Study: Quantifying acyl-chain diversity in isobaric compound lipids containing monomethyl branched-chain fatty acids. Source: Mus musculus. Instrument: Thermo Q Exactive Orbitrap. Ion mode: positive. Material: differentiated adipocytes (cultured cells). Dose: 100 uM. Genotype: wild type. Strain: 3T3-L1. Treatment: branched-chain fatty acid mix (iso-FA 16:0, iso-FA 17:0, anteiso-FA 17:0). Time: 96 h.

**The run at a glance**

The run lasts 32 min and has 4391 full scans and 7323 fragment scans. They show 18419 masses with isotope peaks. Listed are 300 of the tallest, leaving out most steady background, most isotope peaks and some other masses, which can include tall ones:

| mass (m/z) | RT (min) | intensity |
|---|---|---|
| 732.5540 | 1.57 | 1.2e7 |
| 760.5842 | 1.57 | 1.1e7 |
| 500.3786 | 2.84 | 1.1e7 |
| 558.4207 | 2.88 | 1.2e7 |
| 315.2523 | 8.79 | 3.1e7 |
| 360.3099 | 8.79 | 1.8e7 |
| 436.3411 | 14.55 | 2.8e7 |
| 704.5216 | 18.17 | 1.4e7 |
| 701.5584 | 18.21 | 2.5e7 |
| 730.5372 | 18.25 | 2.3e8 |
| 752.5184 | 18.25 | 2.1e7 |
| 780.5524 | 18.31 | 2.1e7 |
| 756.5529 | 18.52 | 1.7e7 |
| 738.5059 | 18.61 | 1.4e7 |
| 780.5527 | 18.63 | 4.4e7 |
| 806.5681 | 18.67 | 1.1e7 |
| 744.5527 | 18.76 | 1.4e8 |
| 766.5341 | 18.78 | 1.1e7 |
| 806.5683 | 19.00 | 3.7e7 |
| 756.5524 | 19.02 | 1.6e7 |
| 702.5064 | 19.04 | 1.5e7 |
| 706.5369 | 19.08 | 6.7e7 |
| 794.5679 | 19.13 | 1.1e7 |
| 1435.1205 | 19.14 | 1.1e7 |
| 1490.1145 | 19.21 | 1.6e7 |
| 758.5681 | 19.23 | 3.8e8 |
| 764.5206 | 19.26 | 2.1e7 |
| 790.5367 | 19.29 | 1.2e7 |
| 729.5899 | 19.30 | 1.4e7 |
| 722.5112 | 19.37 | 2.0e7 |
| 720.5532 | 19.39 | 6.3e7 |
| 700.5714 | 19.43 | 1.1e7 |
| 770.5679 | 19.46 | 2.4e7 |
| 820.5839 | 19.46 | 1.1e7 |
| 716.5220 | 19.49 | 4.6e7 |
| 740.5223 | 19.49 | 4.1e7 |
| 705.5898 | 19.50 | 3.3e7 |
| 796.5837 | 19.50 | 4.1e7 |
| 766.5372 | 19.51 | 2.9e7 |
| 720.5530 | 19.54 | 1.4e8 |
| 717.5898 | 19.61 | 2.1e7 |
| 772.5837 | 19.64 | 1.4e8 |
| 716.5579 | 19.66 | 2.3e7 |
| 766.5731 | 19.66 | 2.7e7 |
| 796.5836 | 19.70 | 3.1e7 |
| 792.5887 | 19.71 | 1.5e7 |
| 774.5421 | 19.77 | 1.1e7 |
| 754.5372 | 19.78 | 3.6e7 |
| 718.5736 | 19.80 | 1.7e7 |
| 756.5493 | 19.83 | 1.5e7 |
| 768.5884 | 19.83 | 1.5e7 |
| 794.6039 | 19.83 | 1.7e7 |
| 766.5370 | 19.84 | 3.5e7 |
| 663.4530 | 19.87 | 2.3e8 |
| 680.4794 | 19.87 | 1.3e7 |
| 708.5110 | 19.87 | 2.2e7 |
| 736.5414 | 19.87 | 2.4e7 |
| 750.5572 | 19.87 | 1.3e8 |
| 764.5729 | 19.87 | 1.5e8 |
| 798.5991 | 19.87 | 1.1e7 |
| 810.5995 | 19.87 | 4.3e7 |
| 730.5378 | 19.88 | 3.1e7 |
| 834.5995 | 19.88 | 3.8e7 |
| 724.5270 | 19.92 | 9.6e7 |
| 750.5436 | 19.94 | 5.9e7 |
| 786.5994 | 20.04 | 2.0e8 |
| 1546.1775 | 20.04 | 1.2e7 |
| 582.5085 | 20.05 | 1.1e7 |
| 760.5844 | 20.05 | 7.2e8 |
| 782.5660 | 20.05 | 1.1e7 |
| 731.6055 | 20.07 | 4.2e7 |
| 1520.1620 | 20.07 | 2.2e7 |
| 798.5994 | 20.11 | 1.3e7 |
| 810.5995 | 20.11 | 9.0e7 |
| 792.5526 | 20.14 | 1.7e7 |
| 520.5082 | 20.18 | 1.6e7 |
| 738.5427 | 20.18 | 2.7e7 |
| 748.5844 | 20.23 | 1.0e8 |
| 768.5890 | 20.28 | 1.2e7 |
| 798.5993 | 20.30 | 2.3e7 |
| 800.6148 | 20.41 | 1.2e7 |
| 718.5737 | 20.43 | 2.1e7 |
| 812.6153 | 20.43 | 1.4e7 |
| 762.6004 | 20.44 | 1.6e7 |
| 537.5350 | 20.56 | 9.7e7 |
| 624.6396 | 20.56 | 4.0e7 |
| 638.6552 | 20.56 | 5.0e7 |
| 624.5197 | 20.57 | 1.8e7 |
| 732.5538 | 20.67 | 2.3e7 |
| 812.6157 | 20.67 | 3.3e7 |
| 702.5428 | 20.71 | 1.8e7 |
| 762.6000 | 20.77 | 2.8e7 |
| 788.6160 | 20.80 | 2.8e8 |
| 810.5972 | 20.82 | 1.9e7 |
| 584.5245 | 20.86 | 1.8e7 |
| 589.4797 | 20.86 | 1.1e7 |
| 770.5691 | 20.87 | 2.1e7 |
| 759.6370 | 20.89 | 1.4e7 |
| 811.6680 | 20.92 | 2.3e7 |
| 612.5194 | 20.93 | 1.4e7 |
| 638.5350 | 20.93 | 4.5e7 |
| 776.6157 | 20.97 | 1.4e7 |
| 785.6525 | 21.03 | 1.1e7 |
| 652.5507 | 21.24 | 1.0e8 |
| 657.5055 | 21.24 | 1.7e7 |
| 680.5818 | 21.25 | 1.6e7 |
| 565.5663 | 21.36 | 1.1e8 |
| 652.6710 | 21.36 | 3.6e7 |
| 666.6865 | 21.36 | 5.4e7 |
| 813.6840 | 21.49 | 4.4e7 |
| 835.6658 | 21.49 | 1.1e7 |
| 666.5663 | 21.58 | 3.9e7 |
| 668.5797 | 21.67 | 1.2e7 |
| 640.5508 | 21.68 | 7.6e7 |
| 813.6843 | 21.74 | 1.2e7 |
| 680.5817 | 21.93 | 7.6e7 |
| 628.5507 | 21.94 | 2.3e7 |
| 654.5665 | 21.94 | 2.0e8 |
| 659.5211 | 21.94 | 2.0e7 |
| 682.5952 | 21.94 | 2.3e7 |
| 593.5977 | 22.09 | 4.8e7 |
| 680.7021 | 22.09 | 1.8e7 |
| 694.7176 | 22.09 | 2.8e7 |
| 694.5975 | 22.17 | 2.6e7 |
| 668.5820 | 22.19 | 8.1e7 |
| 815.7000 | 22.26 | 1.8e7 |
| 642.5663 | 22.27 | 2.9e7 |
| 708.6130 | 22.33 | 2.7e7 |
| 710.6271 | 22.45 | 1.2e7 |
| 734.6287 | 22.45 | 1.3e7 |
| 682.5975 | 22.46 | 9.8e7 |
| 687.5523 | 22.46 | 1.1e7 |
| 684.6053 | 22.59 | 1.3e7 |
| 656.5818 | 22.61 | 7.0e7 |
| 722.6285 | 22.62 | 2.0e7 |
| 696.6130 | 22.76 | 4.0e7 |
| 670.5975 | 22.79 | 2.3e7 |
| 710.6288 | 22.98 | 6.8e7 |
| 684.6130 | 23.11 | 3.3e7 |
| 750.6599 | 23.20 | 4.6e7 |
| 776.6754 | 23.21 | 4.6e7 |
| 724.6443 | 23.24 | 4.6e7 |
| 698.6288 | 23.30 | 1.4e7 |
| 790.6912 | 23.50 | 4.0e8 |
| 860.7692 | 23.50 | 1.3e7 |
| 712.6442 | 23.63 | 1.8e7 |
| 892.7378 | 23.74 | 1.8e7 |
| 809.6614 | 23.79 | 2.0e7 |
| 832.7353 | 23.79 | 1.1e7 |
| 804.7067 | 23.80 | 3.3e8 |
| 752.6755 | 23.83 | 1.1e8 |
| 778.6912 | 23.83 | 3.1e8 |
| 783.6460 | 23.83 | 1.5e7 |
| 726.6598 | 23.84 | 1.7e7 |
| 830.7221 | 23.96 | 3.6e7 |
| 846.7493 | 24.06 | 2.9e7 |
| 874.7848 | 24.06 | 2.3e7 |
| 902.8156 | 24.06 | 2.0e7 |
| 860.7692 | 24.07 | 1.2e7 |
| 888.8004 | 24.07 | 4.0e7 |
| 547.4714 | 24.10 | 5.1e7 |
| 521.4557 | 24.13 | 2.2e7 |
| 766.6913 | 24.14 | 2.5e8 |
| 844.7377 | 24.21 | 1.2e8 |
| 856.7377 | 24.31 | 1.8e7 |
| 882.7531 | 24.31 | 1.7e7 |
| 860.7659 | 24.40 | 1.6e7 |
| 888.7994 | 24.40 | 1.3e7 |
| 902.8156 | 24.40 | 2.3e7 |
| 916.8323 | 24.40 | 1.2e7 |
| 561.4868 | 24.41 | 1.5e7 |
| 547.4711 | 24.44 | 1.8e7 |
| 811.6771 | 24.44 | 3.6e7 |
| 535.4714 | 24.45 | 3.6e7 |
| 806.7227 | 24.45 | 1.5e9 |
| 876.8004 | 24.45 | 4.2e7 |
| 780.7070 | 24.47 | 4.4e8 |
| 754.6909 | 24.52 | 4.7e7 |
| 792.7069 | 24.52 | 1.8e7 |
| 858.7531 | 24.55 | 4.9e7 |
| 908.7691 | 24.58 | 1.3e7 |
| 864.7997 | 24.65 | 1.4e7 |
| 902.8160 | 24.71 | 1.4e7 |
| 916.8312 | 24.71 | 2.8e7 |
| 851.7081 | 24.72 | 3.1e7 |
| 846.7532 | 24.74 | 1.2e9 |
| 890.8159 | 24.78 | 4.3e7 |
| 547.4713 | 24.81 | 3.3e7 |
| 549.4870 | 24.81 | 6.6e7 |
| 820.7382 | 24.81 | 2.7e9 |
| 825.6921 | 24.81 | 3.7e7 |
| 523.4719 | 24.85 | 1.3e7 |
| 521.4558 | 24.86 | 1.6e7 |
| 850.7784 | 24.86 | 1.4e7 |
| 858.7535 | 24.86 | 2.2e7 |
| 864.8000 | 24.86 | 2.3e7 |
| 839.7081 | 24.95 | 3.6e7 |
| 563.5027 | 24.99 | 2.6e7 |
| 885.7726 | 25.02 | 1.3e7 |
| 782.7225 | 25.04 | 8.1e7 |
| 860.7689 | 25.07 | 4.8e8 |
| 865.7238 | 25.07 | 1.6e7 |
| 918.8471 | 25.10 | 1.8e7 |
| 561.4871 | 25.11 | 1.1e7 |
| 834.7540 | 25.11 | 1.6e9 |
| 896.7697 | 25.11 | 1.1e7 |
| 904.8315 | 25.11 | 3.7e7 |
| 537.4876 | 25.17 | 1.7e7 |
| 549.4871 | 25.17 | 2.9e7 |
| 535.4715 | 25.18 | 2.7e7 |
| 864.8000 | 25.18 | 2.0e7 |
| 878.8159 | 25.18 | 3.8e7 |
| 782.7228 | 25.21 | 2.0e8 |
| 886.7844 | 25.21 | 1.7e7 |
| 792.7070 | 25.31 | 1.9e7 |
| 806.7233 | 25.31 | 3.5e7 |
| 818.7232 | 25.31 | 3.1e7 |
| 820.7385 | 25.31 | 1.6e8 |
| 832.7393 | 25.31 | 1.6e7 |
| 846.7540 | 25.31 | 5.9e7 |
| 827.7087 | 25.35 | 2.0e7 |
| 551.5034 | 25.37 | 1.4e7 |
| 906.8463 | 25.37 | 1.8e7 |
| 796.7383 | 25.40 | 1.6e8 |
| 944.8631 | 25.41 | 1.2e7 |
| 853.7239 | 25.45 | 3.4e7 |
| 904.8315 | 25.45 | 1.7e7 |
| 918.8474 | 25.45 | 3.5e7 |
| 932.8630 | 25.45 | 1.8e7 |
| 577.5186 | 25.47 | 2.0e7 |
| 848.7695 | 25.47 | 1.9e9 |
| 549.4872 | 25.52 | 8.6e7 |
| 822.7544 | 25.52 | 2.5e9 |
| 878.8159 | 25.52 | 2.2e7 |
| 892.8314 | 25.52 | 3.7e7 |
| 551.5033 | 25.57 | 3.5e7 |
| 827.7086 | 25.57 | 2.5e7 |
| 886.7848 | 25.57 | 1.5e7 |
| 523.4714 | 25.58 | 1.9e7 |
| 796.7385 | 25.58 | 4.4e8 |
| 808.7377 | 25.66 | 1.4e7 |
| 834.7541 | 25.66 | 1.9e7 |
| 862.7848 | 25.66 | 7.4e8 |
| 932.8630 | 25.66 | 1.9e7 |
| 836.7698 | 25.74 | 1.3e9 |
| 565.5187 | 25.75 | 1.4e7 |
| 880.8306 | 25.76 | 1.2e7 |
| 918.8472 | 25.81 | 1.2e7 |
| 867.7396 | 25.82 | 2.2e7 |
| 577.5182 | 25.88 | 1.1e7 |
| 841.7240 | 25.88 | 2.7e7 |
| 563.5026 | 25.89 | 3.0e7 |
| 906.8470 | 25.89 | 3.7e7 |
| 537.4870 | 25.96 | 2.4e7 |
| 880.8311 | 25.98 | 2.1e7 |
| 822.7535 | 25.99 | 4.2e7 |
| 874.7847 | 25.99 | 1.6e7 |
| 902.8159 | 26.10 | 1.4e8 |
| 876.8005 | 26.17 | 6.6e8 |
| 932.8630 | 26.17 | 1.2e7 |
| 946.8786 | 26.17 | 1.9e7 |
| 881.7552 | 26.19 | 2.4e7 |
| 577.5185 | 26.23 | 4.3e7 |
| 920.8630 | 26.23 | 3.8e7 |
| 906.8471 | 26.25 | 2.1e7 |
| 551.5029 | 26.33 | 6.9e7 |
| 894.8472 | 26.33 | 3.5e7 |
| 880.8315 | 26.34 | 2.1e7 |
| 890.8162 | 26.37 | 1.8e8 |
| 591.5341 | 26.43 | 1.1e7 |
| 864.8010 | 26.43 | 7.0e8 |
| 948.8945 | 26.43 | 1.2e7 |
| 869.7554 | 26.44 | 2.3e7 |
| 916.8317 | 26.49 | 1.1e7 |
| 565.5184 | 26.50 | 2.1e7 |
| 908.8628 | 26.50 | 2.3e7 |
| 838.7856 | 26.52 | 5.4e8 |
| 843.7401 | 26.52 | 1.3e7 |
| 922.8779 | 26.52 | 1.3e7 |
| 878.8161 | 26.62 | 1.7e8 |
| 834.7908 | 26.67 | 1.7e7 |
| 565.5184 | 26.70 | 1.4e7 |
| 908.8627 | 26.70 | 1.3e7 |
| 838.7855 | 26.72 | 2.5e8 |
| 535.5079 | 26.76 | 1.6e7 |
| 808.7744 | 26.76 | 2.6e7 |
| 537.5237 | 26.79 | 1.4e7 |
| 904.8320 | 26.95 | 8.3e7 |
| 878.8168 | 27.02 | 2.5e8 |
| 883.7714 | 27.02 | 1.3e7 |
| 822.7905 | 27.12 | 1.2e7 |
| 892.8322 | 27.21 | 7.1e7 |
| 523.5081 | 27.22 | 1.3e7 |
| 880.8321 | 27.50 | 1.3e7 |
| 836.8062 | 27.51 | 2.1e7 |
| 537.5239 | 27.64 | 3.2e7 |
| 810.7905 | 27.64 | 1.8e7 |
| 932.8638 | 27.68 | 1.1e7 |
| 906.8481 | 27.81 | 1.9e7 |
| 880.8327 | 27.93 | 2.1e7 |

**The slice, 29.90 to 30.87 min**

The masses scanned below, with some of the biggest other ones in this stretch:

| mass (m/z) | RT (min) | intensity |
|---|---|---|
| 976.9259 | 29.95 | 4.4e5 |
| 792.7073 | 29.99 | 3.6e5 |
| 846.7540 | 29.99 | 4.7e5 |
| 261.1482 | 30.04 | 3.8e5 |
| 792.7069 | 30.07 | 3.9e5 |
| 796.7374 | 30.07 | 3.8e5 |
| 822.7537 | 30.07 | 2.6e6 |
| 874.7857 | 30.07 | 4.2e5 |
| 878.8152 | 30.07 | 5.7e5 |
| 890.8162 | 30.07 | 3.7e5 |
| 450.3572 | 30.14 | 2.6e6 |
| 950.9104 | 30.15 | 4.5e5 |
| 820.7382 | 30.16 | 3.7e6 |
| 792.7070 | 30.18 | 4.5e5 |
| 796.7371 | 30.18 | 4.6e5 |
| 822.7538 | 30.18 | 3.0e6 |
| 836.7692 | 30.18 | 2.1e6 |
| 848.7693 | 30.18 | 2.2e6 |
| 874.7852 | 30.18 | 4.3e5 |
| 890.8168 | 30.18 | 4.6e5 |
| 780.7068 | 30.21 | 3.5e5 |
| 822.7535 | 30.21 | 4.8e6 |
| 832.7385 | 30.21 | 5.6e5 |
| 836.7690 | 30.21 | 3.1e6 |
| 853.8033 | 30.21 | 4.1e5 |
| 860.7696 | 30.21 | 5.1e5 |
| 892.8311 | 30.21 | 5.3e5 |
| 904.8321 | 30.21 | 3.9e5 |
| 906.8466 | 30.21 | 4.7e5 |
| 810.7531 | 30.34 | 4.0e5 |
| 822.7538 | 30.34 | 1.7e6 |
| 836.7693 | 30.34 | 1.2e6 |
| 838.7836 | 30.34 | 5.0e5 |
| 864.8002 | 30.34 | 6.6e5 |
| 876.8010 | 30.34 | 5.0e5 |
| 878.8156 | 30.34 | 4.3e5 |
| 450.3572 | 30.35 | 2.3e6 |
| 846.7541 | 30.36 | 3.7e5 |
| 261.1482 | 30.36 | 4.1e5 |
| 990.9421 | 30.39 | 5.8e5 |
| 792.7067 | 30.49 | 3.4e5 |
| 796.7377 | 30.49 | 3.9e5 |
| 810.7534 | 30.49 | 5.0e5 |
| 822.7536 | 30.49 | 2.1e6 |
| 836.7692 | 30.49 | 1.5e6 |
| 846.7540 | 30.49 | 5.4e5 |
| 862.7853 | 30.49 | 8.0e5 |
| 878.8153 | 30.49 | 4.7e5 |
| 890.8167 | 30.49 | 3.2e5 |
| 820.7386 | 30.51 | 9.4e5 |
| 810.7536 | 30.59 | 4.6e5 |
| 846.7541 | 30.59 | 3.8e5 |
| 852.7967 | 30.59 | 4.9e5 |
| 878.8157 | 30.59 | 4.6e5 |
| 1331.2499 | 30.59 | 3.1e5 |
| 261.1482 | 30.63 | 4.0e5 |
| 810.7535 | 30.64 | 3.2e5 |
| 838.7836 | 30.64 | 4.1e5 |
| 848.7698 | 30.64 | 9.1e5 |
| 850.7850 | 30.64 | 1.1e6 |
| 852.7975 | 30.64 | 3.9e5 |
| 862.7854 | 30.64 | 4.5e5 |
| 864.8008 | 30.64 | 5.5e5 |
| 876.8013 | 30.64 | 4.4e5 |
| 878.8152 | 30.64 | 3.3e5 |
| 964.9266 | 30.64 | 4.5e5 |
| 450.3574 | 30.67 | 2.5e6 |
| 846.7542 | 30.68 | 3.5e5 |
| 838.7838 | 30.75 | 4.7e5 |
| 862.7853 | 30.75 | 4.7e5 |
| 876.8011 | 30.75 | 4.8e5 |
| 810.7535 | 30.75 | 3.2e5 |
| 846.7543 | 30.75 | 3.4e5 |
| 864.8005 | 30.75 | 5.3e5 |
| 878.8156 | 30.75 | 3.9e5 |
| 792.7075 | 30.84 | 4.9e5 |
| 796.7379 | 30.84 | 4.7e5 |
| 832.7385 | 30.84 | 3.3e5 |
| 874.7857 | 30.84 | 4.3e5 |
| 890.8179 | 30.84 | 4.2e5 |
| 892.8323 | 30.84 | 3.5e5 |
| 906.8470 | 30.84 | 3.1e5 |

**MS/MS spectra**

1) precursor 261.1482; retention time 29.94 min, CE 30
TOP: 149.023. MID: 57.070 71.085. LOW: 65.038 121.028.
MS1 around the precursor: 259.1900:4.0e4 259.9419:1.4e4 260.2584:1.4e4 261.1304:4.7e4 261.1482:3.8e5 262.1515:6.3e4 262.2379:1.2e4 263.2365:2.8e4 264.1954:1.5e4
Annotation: The ion is C16H21O3+. Likely class: Benzene and substituted derivatives.
Peak formulas, by exact mass:
- m/z 149.023 C8H5O3+ (loss of C8H16)
- m/z 121.028 C7H5O2+ (loss of C9H16O)
- m/z 71.085 C5H11+ (loss of C11H10O3)
- m/z 57.070 C4H9+

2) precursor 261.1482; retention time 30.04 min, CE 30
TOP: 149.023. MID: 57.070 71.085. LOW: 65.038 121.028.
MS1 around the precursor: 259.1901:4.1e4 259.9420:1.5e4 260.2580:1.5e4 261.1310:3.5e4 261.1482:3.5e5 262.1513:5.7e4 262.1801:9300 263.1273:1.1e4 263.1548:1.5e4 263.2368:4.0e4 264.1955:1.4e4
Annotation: The ion is C16H21O3+. Likely class: Benzene and substituted derivatives.
Peak formulas, by exact mass:
- m/z 149.023 C8H5O3+ (loss of C8H16)
- m/z 71.085 C5H11+ (loss of C11H10O3)
- m/z 57.070 C4H9+

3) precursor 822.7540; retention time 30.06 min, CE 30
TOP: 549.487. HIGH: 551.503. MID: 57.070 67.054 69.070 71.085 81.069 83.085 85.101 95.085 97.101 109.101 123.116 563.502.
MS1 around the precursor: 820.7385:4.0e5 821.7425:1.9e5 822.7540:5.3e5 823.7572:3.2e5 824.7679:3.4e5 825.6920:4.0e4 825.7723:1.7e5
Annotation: Lipid: TG 48:1 (C51H96O6, [M+NH4]+).
Peak formulas, by exact mass:
- m/z 563.502 C36H67O4+
- m/z 551.503 C35H67O4+
- m/z 549.487 C35H65O4+
- m/z 123.116 C9H15+
- m/z 109.101 C8H13+
- m/z 97.101 C7H13+
- m/z 95.085 C7H11+
- m/z 85.101 C6H13+
- m/z 83.085 C6H11+
- m/z 81.069 C6H9+
- m/z 71.085 C5H11+
- m/z 69.070 C5H9+
- m/z 67.054 C5H7+
- m/z 57.070 C4H9+

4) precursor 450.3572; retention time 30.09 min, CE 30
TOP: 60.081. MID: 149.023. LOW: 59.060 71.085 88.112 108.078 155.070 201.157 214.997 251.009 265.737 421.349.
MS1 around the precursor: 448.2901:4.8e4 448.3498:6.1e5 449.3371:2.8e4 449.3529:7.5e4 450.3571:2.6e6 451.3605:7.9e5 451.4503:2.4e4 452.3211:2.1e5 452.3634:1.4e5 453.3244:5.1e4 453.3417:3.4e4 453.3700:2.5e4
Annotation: Ion formula probably C27H48NO4+.
Peak formulas, by exact mass:
- m/z 149.023 C8H5O3+
- m/z 60.081 C3H10N+

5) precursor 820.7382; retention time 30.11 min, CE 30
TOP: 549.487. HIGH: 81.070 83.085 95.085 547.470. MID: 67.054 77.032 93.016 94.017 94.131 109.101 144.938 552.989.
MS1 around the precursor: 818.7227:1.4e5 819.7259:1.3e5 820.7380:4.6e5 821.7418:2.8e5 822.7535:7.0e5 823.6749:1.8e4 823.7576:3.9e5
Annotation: triacylglycerol; TG 48:2; C51H94O6; [M+NH4]+.
Peak formulas, by exact mass:
- m/z 549.487 C35H65O4+
- m/z 547.470 C35H63O4+
- m/z 109.101 C8H13+
- m/z 95.085 C7H11+
- m/z 83.085 C6H11+
- m/z 81.070 C6H9+
- m/z 67.054 C5H7+

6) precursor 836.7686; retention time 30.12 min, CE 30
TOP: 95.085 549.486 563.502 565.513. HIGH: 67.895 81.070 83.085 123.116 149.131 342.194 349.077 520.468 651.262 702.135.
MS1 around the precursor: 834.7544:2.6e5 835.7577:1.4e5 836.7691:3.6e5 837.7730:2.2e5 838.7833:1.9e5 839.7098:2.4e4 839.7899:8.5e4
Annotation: Ion formula probably C52H102NO6+.
Peak formulas, by exact mass:
- m/z 563.502 C36H67O4+
- m/z 549.486 C35H65O4+
- m/z 123.116 C9H15+
- m/z 95.085 C7H11+
- m/z 83.085 C6H11+
- m/z 81.070 C6H9+

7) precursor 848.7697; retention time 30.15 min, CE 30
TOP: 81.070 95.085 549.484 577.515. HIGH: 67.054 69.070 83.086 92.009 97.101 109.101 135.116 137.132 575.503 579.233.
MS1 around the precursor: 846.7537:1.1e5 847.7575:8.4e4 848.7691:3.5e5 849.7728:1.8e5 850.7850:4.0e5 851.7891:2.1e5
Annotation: The ion is C53H102NO6+. Likely class: Glycerolipids.
Peak formulas, by exact mass:
- m/z 575.503 C37H67O4+
- m/z 549.484 C35H65O4+
- m/z 137.132 C10H17+
- m/z 135.116 C10H15+
- m/z 109.101 C8H13+
- m/z 97.101 C7H13+
- m/z 95.085 C7H11+
- m/z 83.086 C6H11+
- m/z 81.070 C6H9+
- m/z 69.070 C5H9+
- m/z 67.054 C5H7+

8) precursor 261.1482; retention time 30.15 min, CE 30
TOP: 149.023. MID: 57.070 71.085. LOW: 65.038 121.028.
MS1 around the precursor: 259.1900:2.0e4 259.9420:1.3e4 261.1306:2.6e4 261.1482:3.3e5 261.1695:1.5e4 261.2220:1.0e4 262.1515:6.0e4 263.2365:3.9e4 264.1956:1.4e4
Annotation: The ion is C16H21O3+. Likely class: Benzene and substituted derivatives.
Peak formulas, by exact mass:
- m/z 149.023 C8H5O3+ (loss of C8H16)
- m/z 71.085 C5H11+ (loss of C11H10O3)
- m/z 57.070 C4H9+

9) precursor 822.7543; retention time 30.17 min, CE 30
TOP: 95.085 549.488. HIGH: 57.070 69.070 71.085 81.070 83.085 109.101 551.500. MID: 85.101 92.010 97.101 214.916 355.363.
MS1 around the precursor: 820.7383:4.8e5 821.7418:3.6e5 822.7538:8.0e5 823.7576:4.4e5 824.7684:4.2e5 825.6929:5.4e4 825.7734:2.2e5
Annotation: The ion is C51H100NO6+. Likely class: Glycerolipids.
Peak formulas, by exact mass:
- m/z 551.500 C35H67O4+
- m/z 549.488 C35H65O4+
- m/z 109.101 C8H13+
- m/z 97.101 C7H13+
- m/z 95.085 C7H11+
- m/z 85.101 C6H13+
- m/z 83.085 C6H11+
- m/z 81.070 C6H9+
- m/z 71.085 C5H11+
- m/z 69.070 C5H9+
- m/z 57.070 C4H9+

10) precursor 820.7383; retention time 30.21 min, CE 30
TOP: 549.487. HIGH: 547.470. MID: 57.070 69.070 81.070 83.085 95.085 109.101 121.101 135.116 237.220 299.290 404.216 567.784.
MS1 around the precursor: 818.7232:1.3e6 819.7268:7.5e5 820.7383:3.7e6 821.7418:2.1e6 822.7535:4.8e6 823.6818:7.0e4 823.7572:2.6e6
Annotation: Level 3: TG 48:2 | C51H94O6 | [M+NH4]+.
Peak formulas, by exact mass:
- m/z 549.487 C35H65O4+
- m/z 547.470 C35H63O4+
- m/z 237.220 C16H29O+
- m/z 135.116 C10H15+
- m/z 121.101 C9H13+
- m/z 109.101 C8H13+
- m/z 95.085 C7H11+
- m/z 83.085 C6H11+
- m/z 81.070 C6H9+
- m/z 69.070 C5H9+
- m/z 57.070 C4H9+

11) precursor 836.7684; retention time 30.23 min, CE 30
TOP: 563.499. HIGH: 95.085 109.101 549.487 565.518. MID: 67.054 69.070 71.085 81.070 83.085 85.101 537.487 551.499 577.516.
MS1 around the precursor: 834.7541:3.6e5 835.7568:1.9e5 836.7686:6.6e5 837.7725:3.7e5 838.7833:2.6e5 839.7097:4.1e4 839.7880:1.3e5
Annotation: [M+NH4]+ of TG 49:1, C52H98O6 (rule-based lipid annotation).
Peak formulas, by exact mass:
- m/z 577.516 C37H69O4+
- m/z 565.518 C36H69O4+
- m/z 549.487 C35H65O4+
- m/z 537.487 C34H65O4+
- m/z 109.101 C8H13+
- m/z 95.085 C7H11+
- m/z 85.101 C6H13+
- m/z 83.085 C6H11+
- m/z 81.070 C6H9+
- m/z 71.085 C5H11+
- m/z 69.070 C5H9+
- m/z 67.054 C5H7+

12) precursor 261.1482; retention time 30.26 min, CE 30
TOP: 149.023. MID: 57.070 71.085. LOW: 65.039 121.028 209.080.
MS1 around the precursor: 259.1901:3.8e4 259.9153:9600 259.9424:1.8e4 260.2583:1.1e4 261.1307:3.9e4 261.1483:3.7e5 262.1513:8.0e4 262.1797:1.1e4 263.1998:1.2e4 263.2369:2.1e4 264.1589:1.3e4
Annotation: The ion is C16H21O3+. Likely class: Benzene and substituted derivatives.
Peak formulas, by exact mass:
- m/z 149.023 C8H5O3+ (loss of C8H16)
- m/z 71.085 C5H11+ (loss of C11H10O3)
- m/z 57.070 C4H9+

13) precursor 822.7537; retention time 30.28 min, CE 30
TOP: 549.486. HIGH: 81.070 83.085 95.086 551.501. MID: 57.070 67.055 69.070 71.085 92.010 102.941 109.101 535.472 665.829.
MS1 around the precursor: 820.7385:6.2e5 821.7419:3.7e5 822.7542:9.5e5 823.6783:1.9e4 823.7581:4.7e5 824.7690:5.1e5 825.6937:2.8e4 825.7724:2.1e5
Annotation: Level 3: TG 48:1 | C51H96O6 | [M+NH4]+. Only the total of carbons and double bonds is known.
Peak formulas, by exact mass:
- m/z 551.501 C35H67O4+
- m/z 549.486 C35H65O4+
- m/z 535.472 C34H63O4+
- m/z 109.101 C8H13+
- m/z 95.086 C7H11+
- m/z 83.085 C6H11+
- m/z 81.070 C6H9+
- m/z 71.085 C5H11+
- m/z 69.070 C5H9+
- m/z 67.055 C5H7+
- m/z 57.070 C4H9+

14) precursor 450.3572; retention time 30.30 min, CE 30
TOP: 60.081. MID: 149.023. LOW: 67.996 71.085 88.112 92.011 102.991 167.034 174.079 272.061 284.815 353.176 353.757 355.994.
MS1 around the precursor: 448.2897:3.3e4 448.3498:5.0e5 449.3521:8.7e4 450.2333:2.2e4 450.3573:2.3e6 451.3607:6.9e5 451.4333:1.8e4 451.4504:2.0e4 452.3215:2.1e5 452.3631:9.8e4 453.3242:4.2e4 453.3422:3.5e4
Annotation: The ion is C27H48NO4+.
Peak formulas, by exact mass:
- m/z 149.023 C8H5O3+
- m/z 60.081 C3H10N+

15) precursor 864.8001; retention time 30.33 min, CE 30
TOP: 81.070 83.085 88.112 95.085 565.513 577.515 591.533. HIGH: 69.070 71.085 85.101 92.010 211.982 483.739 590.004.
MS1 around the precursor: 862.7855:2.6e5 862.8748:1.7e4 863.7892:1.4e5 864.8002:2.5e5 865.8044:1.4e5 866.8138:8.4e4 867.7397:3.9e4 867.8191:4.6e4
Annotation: The ion is C54H106NO6+. Likely class: Glycerolipids.
Peak formulas, by exact mass:
- m/z 591.533 C38H71O4+
- m/z 95.085 C7H11+
- m/z 85.101 C6H13+
- m/z 83.085 C6H11+
- m/z 81.070 C6H9+
- m/z 71.085 C5H11+
- m/z 69.070 C5H9+

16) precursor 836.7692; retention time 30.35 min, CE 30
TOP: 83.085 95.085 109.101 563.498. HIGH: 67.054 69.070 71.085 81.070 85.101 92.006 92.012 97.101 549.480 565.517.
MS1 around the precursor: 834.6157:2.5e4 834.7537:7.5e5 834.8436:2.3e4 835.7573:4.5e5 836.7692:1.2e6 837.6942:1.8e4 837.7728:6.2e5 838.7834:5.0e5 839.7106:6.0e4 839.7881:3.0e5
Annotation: The ion is C52H102NO6+. Likely class: Glycerolipids.
Peak formulas, by exact mass:
- m/z 565.517 C36H69O4+
- m/z 109.101 C8H13+
- m/z 97.101 C7H13+
- m/z 95.085 C7H11+
- m/z 85.101 C6H13+
- m/z 83.085 C6H11+
- m/z 81.070 C6H9+
- m/z 71.085 C5H11+
- m/z 69.070 C5H9+
- m/z 67.054 C5H7+

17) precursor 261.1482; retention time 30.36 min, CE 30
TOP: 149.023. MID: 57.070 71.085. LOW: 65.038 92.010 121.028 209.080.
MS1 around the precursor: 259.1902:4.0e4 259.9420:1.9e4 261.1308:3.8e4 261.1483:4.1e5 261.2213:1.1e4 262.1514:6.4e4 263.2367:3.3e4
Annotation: The ion is C16H21O3+. Likely class: Benzene and substituted derivatives.
Peak formulas, by exact mass:
- m/z 149.023 C8H5O3+ (loss of C8H16)
- m/z 71.085 C5H11+ (loss of C11H10O3)
- m/z 57.070 C4H9+

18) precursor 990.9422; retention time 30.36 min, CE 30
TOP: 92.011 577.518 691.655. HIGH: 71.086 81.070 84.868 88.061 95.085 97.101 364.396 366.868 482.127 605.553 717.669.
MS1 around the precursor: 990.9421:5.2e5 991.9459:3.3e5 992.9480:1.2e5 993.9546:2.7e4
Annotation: triacylglycerol; TG 60:1; C63H120O6; [M+NH4]+.
Peak formulas, by exact mass:
- m/z 577.518 C37H69O4+
- m/z 97.101 C7H13+
- m/z 95.085 C7H11+
- m/z 81.070 C6H9+
- m/z 71.086 C5H11+

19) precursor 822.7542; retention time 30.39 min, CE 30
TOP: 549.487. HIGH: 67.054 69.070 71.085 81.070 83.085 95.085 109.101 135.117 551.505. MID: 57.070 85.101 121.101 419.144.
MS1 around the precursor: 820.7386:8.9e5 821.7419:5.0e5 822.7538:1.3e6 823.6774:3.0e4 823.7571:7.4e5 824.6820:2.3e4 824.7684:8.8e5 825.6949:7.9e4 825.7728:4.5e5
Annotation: Level 3: TG 48:1 | C51H96O6 | [M+NH4]+.
Peak formulas, by exact mass:
- m/z 549.487 C35H65O4+
- m/z 135.117 C10H15+
- m/z 121.101 C9H13+
- m/z 109.101 C8H13+
- m/z 95.085 C7H11+
- m/z 85.101 C6H13+
- m/z 83.085 C6H11+
- m/z 81.070 C6H9+
- m/z 71.085 C5H11+
- m/z 69.070 C5H9+
- m/z 67.054 C5H7+
- m/z 57.070 C4H9+

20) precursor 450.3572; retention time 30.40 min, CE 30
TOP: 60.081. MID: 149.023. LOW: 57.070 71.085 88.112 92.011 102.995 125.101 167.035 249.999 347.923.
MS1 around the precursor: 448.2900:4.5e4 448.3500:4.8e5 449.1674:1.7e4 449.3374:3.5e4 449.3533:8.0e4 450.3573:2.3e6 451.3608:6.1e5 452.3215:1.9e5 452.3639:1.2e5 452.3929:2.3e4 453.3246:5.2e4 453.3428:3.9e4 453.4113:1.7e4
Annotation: The ion is C27H48NO4+.
Peak formulas, by exact mass:
- m/z 149.023 C8H5O3+
- m/z 60.081 C3H10N+

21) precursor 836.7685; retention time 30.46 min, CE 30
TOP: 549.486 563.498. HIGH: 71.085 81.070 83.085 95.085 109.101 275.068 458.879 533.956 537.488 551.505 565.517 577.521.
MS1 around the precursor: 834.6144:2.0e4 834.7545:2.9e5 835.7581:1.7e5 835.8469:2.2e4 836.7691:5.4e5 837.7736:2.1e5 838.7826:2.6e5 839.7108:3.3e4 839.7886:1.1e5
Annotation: Level 3: TG 49:1 | C52H98O6 | [M+NH4]+.
Peak formulas, by exact mass:
- m/z 565.517 C36H69O4+
- m/z 549.486 C35H65O4+
- m/z 537.488 C34H65O4+
- m/z 109.101 C8H13+
- m/z 95.085 C7H11+
- m/z 83.085 C6H11+
- m/z 81.070 C6H9+
- m/z 71.085 C5H11+

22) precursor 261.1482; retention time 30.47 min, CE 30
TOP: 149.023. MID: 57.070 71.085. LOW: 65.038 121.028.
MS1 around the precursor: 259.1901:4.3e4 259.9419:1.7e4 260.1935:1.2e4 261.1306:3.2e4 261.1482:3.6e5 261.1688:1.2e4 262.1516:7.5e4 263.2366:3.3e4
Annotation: The ion is C16H21O3+. Likely class: Benzene and substituted derivatives.
Peak formulas, by exact mass:
- m/z 149.023 C8H5O3+ (loss of C8H16)
- m/z 71.085 C5H11+ (loss of C11H10O3)
- m/z 57.070 C4H9+

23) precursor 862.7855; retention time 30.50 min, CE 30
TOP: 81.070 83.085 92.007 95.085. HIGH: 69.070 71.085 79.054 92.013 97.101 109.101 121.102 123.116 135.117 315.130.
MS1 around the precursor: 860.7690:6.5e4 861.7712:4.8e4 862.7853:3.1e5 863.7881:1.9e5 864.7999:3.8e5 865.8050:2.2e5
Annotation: The ion is C54H104NO6+. Likely class: Glycerolipids.
Peak formulas, by exact mass:
- m/z 135.117 C10H15+
- m/z 123.116 C9H15+
- m/z 121.102 C9H13+
- m/z 109.101 C8H13+
- m/z 97.101 C7H13+
- m/z 95.085 C7H11+
- m/z 83.085 C6H11+
- m/z 81.070 C6H9+
- m/z 79.054 C6H7+
- m/z 71.085 C5H11+
- m/z 69.070 C5H9+

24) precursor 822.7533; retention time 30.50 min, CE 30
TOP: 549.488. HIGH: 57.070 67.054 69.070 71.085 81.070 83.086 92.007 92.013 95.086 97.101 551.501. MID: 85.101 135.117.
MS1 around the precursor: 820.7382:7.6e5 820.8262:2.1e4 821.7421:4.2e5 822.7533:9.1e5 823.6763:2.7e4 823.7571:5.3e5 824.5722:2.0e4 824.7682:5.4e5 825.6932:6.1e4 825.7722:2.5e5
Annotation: The ion is C51H100NO6+.
Peak formulas, by exact mass:
- m/z 551.501 C35H67O4+
- m/z 549.488 C35H65O4+
- m/z 135.117 C10H15+
- m/z 97.101 C7H13+
- m/z 95.086 C7H11+
- m/z 85.101 C6H13+
- m/z 83.086 C6H11+
- m/z 81.070 C6H9+
- m/z 71.085 C5H11+
- m/z 69.070 C5H9+
- m/z 67.054 C5H7+
- m/z 57.070 C4H9+

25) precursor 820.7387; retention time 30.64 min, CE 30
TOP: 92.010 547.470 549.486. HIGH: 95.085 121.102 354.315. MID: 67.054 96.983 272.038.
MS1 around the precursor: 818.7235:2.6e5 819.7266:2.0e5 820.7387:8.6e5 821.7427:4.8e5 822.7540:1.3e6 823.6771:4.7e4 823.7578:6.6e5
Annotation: The ion is C51H98NO6+. Likely class: Glycerolipids.
Peak formulas, by exact mass:
- m/z 549.486 C35H65O4+
- m/z 547.470 C35H63O4+
- m/z 354.315 C25H40N+
- m/z 121.102 C9H13+
- m/z 95.085 C7H11+
- m/z 67.054 C5H7+

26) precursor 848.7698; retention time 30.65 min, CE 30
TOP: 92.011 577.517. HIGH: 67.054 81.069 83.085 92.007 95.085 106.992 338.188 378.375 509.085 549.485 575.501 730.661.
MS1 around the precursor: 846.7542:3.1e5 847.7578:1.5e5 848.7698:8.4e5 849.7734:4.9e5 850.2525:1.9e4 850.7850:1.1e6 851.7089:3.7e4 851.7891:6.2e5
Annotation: Level 3: TG 50:2 | C53H98O6 | [M+NH4]+.
Peak formulas, by exact mass:
- m/z 730.661 C51H86O2+•
- m/z 577.517 C37H69O4+
- m/z 575.501 C37H67O4+
- m/z 549.485 C35H65O4+
- m/z 95.085 C7H11+
- m/z 83.085 C6H11+
- m/z 81.069 C6H9+
- m/z 67.054 C5H7+

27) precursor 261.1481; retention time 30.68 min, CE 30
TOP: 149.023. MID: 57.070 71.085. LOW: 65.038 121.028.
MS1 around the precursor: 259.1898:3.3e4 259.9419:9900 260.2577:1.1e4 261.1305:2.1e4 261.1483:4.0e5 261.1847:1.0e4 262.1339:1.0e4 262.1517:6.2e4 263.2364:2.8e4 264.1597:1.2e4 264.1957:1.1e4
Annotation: The ion is C16H21O3+. Likely class: Benzene and substituted derivatives.
Peak formulas, by exact mass:
- m/z 149.023 C8H5O3+ (loss of C8H16)
- m/z 71.085 C5H11+ (loss of C11H10O3)
- m/z 57.070 C4H9+

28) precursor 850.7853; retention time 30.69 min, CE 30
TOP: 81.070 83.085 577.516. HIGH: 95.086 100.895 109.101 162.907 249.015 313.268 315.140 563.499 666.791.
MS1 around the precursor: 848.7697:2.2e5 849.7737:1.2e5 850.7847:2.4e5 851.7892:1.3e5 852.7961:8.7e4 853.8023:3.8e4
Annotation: Ion formula probably C53H104NO6+.
Peak formulas, by exact mass:
- m/z 577.516 C37H69O4+
- m/z 109.101 C8H13+
- m/z 95.086 C7H11+
- m/z 83.085 C6H11+
- m/z 81.070 C6H9+

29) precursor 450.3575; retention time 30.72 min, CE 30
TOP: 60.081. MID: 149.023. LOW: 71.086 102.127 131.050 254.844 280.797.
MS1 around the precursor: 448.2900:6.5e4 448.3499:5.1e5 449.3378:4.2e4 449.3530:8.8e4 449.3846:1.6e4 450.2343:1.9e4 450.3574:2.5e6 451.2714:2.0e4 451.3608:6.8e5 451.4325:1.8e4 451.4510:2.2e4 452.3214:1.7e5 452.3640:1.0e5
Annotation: Ion formula probably C27H48NO4+.
Peak formulas, by exact mass:
- m/z 149.023 C8H5O3+
- m/z 60.081 C3H10N+

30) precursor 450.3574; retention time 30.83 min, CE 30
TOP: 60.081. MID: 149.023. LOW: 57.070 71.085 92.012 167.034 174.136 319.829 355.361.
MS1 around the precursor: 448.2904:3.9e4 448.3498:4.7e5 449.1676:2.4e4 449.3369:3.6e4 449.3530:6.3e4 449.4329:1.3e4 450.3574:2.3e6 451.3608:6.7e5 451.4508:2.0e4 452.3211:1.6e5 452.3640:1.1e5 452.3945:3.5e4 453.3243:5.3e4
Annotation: The ion is C27H48NO4+.
Peak formulas, by exact mass:
- m/z 149.023 C8H5O3+
- m/z 60.081 C3H10N+

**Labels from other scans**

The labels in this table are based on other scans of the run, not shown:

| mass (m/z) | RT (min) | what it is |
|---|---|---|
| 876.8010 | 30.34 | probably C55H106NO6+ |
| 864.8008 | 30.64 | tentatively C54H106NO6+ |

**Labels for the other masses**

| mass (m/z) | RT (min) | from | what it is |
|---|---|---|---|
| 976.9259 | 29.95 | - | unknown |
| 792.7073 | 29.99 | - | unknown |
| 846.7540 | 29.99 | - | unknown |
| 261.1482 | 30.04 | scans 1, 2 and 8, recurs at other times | C16H21O3+ (perhaps background, or a peak's tail) |
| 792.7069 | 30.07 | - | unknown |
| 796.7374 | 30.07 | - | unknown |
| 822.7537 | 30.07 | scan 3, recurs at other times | TG 48:1, C51H96O6 [M+NH4]+ (perhaps background, or a peak's tail) |
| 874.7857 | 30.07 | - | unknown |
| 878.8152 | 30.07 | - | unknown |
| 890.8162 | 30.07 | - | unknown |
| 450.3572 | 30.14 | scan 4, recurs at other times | tentatively C27H48NO4+ (perhaps background, or a peak's tail) |
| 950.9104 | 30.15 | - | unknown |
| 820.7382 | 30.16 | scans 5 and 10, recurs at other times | TG 48:2, C51H94O6 [M+NH4]+ (perhaps background, or a peak's tail) |
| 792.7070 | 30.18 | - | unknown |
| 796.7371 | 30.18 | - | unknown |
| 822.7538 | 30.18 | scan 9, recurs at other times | C51H100NO6+ (perhaps background, or a peak's tail) |
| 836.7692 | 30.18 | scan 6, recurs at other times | tentatively C52H102NO6+ (perhaps background, or a peak's tail) |
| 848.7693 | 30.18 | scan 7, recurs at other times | C53H102NO6+ (perhaps background, or a peak's tail) |
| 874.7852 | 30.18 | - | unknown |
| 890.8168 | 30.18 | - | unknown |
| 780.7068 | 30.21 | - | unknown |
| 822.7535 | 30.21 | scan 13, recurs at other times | TG 48:1, C51H96O6 [M+NH4]+ (perhaps background, or a peak's tail) |
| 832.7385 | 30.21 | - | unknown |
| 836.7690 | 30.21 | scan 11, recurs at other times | TG 49:1, C52H98O6 [M+NH4]+ (perhaps background, or a peak's tail) |
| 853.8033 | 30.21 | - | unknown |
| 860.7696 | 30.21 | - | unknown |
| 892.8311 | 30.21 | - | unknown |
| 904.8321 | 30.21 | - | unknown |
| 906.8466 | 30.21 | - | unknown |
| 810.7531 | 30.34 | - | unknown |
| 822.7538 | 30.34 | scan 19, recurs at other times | TG 48:1, C51H96O6 [M+NH4]+ (perhaps background, or a peak's tail) |
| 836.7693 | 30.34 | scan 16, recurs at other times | C52H102NO6+ (perhaps background, or a peak's tail) |
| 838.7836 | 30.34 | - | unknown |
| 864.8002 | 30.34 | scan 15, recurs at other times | C54H106NO6+ (perhaps background, or a peak's tail) |
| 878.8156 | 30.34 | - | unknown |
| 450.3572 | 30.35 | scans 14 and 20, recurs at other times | C27H48NO4+ (perhaps background, or a peak's tail) |
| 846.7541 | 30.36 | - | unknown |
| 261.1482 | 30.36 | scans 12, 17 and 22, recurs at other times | C16H21O3+ (perhaps background, or a peak's tail) |
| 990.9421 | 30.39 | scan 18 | TG 60:1, C63H120O6 [M+NH4]+ |
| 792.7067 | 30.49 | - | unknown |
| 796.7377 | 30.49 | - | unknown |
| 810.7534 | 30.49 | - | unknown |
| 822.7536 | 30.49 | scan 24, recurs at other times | C51H100NO6+ (perhaps background, or a peak's tail) |
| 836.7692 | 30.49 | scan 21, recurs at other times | TG 49:1, C52H98O6 [M+NH4]+ (perhaps background, or a peak's tail) |
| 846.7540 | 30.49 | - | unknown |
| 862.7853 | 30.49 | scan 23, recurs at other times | C54H104NO6+ (perhaps background, or a peak's tail) |
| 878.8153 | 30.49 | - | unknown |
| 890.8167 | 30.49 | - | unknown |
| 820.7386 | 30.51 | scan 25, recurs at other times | C51H98NO6+ (perhaps background, or a peak's tail) |
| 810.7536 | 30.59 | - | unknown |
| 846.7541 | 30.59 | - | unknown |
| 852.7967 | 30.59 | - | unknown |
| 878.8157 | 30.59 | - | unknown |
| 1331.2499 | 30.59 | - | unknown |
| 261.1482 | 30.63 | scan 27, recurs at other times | C16H21O3+ (perhaps background, or a peak's tail) |
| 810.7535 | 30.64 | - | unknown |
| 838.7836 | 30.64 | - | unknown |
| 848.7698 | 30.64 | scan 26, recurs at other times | TG 50:2, C53H98O6 [M+NH4]+ (perhaps background, or a peak's tail) |
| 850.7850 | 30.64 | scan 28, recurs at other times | tentatively C53H104NO6+ (perhaps background, or a peak's tail) |
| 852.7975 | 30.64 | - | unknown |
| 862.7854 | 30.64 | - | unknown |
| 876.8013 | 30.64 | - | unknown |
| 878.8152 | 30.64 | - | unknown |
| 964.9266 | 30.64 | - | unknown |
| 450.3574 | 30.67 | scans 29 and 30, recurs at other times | tentatively C27H48NO4+ (perhaps background, or a peak's tail) |
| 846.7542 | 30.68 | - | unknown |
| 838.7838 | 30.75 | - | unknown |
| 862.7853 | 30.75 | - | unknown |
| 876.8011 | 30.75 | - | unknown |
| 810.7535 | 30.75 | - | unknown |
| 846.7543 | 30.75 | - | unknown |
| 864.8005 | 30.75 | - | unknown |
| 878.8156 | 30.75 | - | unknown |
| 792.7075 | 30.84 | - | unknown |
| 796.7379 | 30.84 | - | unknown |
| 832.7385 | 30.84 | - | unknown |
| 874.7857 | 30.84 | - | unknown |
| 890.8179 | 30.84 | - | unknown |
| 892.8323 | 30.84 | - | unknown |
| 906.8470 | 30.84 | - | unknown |